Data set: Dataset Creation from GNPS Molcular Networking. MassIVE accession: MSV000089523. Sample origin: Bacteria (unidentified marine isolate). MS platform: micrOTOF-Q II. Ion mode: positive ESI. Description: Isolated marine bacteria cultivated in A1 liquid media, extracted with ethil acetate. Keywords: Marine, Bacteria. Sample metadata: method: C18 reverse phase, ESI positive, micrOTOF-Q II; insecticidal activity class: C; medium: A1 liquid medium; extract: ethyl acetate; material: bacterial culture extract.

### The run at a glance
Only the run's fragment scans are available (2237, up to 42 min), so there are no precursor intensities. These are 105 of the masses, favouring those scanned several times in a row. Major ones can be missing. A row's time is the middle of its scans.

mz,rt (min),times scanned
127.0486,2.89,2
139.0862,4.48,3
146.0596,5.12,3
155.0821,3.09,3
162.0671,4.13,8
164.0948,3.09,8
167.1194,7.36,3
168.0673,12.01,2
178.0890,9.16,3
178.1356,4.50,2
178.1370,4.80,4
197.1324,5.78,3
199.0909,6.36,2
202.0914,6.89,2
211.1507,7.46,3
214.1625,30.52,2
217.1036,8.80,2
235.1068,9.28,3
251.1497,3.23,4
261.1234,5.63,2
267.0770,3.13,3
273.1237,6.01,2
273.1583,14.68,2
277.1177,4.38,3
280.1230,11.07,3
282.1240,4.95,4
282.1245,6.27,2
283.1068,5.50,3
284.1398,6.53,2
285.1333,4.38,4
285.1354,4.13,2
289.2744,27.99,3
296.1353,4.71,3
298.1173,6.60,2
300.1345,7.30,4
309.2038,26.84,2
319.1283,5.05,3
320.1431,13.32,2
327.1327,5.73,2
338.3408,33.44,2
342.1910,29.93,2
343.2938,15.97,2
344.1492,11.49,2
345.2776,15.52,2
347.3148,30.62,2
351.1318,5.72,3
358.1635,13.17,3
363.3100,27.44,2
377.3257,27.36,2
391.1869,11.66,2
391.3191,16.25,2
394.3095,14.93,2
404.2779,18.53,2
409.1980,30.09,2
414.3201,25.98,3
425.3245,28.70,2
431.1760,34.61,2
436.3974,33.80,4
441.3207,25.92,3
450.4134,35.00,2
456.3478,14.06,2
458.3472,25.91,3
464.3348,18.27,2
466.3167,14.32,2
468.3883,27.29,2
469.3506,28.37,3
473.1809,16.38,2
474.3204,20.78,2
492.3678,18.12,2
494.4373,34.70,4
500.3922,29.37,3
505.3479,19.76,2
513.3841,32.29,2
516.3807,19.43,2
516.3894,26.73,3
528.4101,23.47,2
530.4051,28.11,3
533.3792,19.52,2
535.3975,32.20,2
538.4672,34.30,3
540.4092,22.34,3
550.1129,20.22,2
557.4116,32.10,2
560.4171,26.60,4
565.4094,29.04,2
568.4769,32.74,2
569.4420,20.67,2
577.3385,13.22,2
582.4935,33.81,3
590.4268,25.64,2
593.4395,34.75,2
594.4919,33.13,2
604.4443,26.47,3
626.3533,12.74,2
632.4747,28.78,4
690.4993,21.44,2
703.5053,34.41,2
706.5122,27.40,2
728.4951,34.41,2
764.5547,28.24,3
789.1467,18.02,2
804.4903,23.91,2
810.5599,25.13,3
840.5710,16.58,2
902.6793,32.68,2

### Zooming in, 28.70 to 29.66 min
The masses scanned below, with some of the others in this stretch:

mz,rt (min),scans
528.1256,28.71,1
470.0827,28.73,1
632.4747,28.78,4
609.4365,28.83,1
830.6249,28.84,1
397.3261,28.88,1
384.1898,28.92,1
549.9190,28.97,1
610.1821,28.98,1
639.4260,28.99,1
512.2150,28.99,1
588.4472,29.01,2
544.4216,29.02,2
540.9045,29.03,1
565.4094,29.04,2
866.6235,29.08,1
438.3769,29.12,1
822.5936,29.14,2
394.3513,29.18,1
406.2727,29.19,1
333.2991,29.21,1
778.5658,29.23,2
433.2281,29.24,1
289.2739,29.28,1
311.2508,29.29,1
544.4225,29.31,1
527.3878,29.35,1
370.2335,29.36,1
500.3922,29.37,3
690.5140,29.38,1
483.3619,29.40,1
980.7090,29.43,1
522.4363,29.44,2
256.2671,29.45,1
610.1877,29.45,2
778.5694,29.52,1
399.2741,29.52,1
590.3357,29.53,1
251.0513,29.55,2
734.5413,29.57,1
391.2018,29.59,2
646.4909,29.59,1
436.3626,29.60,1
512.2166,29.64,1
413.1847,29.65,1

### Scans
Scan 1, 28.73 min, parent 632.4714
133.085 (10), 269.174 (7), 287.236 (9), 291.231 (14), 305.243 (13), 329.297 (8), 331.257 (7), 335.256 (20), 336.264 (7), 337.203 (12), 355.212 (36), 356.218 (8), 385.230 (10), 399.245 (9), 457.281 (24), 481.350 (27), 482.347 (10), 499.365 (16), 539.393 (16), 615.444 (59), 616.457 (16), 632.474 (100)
Tentative composition C34H66NO9+. (p = 0.59).
Assigned peaks: 269.174 C15H25O4+; 287.236 C20H31O+; 291.231 C19H31O2+; 305.243 C20H33O2+; 335.256 C21H35O3+; 499.365 C28H51O7+; 539.393 C31H55O7+; 615.444 C34H63O9+ (loss of NH3); 632.474 precursor

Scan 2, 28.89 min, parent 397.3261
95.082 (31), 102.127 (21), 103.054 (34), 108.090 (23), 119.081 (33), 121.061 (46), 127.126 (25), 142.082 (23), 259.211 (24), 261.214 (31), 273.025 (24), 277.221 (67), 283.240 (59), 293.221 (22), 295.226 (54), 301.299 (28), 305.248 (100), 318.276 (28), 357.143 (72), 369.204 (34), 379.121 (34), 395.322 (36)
Small ions: 102.127 C6H16N+.

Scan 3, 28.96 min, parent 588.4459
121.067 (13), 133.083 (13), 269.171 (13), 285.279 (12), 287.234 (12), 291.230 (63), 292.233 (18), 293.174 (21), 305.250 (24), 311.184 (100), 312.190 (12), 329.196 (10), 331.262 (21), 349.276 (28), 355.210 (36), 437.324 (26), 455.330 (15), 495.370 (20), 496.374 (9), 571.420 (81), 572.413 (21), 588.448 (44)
Tentative composition C32H62NO8+. (p = 0.79).
Assigned peaks: 269.171 C15H25O4+; 285.279 C18H37O2+; 287.234 C20H31O+; 291.230 C19H31O2+; 293.174 C17H25O4+; 311.184 C17H27O5+; 329.196 C17H29O6+; 455.330 C26H47O6+; 495.370 C29H51O6+; 571.420 C32H59O8+ (loss of NH3); 572.413 C31H58NO8+ (loss of CH4); 588.448 precursor

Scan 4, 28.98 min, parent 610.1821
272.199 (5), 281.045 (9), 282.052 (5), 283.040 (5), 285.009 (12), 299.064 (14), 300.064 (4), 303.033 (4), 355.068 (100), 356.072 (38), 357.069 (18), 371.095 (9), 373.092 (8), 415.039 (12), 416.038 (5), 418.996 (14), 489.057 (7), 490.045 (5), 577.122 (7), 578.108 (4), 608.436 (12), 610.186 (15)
Likely siloxane background ion. A better scan would help confirm this. (p = 0.92)

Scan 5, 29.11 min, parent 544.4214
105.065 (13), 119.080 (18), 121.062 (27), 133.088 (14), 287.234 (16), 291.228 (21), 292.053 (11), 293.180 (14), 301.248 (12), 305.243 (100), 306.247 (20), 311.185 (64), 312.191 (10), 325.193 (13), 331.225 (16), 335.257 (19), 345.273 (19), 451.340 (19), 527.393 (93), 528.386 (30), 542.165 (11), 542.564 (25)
Tentative composition C30H58NO7+.

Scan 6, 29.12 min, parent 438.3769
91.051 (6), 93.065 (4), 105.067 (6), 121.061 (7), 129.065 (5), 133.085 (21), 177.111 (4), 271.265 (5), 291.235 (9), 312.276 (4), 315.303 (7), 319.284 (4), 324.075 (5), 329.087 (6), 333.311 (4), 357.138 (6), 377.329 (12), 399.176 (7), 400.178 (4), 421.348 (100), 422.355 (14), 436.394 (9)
Losses from the precursor: NH3 to 421.348.

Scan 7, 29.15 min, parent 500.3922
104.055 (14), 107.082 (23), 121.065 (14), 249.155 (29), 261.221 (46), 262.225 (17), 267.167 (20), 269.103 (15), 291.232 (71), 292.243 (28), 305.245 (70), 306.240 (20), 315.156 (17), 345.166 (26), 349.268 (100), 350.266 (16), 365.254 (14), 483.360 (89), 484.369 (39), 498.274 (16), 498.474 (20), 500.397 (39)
Losses from the precursor: NH3 to 483.360.

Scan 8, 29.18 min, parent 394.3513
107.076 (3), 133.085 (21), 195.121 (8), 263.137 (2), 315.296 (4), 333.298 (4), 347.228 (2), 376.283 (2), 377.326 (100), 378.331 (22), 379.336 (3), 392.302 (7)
Tentative composition C21H48NO5+. The call may need more than this one scan. (p = 0.57).
Assigned peaks: 195.121 C8H19O5+; 333.298 C19H41O4+ (loss of C2H7NO); 377.326 C21H45O5+ (loss of NH3)

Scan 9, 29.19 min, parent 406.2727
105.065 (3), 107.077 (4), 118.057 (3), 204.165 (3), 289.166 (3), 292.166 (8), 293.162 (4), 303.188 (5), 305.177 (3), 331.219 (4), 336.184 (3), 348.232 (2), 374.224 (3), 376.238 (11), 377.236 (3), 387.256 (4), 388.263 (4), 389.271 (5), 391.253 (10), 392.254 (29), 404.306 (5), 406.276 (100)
Losses from the precursor: H2O to 388.263.

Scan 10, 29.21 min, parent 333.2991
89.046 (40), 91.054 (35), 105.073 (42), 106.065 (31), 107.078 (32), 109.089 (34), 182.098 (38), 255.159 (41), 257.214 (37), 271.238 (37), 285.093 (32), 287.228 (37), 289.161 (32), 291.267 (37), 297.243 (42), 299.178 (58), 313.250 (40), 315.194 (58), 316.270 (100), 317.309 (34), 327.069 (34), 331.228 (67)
Losses from the precursor: NH3 to 316.270.

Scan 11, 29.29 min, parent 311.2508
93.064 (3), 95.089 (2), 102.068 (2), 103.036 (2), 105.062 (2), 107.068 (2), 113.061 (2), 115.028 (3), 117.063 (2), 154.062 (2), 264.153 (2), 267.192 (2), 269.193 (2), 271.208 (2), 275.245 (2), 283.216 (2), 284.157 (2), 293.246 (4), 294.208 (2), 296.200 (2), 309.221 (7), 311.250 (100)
Losses from the precursor: C2H4 to 283.216. Small ions: 107.068 C4H11O3+.

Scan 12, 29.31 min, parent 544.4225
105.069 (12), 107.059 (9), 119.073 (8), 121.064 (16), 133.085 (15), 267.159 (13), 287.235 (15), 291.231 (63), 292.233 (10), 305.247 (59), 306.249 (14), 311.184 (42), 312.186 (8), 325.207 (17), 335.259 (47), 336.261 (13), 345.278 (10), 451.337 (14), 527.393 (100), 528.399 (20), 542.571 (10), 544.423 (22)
Ion C30H58NO7+, likely [M+NH4]+ of C30H54O7; structure open. (p = 0.76).
Assigned peaks: 105.069 C8H9+; 121.064 C8H9O+; 267.159 C15H23O4+; 287.235 C20H31O+; 291.231 C19H31O2+; 451.337 C27H47O5+; 527.393 C30H55O7+ (loss of NH3); 544.423 precursor

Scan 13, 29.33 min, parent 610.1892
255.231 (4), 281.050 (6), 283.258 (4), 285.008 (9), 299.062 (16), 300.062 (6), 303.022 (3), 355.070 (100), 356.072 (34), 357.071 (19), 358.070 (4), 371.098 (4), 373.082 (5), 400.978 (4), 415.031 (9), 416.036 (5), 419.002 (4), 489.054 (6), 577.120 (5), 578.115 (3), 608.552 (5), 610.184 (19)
Likely siloxane background ion. (p = 0.95)

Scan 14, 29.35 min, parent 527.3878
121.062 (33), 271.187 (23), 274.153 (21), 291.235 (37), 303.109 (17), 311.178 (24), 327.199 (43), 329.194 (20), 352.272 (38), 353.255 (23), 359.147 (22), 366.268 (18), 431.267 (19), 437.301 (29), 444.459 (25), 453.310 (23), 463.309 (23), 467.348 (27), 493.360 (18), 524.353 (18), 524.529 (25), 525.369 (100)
Tentative composition C30H55O7+. This ion alone may not settle the call.

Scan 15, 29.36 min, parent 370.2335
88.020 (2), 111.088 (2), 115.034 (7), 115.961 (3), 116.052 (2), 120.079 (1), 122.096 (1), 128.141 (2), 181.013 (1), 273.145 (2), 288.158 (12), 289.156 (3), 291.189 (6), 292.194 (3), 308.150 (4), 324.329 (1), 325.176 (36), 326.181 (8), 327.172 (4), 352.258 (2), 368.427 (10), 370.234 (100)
Losses from the precursor: C2H7N to 325.176. Small ions: 128.141 C8H18N+.

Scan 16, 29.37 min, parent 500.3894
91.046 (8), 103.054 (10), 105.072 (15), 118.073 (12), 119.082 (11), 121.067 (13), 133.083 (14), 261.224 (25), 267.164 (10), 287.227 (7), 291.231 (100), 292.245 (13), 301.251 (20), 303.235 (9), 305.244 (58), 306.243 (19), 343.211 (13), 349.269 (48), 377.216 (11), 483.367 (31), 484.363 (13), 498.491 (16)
Tentative composition C28H54NO6+. Some main peaks are unassigned, so the spectrum may be mixed.

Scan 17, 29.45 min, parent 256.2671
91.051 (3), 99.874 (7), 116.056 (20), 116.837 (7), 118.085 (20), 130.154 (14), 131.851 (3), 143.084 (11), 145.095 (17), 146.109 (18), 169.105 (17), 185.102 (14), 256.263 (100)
Unassigned.

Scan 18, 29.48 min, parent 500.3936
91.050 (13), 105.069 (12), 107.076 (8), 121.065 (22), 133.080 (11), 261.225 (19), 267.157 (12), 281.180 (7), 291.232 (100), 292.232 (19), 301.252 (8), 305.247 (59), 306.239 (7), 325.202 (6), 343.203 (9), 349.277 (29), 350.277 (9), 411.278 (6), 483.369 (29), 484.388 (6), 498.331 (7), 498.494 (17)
Tentative composition C28H54NO6+. Some main peaks are unassigned, so the spectrum may be mixed.

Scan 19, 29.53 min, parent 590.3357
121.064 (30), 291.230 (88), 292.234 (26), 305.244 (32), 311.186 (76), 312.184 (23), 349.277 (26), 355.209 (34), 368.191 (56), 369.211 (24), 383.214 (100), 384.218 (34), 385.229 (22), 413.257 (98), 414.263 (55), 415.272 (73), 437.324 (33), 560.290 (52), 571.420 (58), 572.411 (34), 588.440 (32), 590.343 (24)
Formula candidates: C32H48NO9+, score 0.10.

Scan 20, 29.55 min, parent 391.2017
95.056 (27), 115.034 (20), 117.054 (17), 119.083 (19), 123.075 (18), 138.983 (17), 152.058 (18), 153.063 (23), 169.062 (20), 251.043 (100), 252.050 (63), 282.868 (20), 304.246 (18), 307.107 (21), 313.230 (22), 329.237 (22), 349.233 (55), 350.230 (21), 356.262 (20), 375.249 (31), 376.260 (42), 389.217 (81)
Tentative composition C22H32O4P+. A better scan would help confirm this. Some main peaks are unassigned, so the spectrum may be mixed.

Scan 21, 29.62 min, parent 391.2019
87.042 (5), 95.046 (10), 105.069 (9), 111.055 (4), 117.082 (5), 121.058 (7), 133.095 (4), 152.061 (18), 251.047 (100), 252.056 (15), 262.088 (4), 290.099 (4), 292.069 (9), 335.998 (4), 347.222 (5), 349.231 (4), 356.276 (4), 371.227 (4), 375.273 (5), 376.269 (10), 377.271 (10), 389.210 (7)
Likely Isodecyl diphenyl phosphate, CC(C)CCCCCCCOP(=O)(Oc1ccccc1)Oc1ccccc1 or a close isomer (C22H31O4P, [M+H]+). (p = 0.75).
Ranked candidates for C22H31O4P [M+H]+: 0.43 Isodecyl diphenyl phosphate, CC(C)CCCCCCCOP(=O)(Oc1ccccc1)Oc1ccccc1; 0.09 3,7-dimethyloctyl diphenyl phosphate, CC(C)CCCC(C)CCOP(=O)(Oc1ccccc1)Oc1ccccc1; 0.04 decyl diphenyl phosphate, CCCCCCCCCCOP(=O)(Oc1ccccc1)Oc1ccccc1; 0.44 something else
Assigned peaks: 105.069 C8H9+; 251.047 C12H12O4P+

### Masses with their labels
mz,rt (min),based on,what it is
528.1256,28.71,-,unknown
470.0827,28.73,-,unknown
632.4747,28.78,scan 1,"tentatively C34H66NO9+, in a PEG-type series, so probably a contaminant"
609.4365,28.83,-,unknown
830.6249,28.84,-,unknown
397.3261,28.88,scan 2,unknown
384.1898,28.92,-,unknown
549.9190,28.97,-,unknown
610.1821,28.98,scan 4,probably a siloxane background ion
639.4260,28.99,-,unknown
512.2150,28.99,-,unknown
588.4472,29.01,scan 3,"tentatively C32H62NO8+, in a PEG-type series, so probably a contaminant"
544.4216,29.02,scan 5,"tentatively C30H58NO7+, in a PEG-type series, so probably a contaminant"
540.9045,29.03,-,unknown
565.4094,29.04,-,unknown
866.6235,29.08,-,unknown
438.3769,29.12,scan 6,unknown
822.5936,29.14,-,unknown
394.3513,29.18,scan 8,tentatively C21H48NO5+
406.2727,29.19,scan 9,unknown
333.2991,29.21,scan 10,unknown
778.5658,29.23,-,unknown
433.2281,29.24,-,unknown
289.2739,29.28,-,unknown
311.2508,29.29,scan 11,unknown
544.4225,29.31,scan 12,"probably C30H54O7 [M+NH4]+, in a PEG-type series, so probably a contaminant"
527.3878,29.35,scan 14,tentatively C30H55O7+
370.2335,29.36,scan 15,unknown
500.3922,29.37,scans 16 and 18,"tentatively C28H54NO6+ (the spectrum may be mixed), in a PEG-type series, so probably a contaminant"
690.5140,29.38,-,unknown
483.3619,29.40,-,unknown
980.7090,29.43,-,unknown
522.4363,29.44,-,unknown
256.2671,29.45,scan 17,unknown
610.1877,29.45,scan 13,probably a siloxane background ion
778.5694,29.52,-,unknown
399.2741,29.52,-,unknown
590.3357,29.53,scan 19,unknown
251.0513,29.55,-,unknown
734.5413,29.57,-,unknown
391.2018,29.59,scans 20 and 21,"likely Isodecyl diphenyl phosphate or an isomer, C22H31O4P [M+H]+, usually a lab contaminant"
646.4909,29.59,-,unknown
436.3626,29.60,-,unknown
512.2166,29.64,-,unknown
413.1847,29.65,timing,"probably [M+Na]+ of the molecule that gives 391.2018 (likely Isodecyl diphenyl phosphate or an isomer), usually a lab contaminant"

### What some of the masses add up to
- At 29.59 min, 2 masses probably come from one molecule, likely Isodecyl diphenyl phosphate or an isomer (C22H31O4P), usually a lab contaminant: 391.2018 [M+H]+ and 413.1847 [M+Na]+.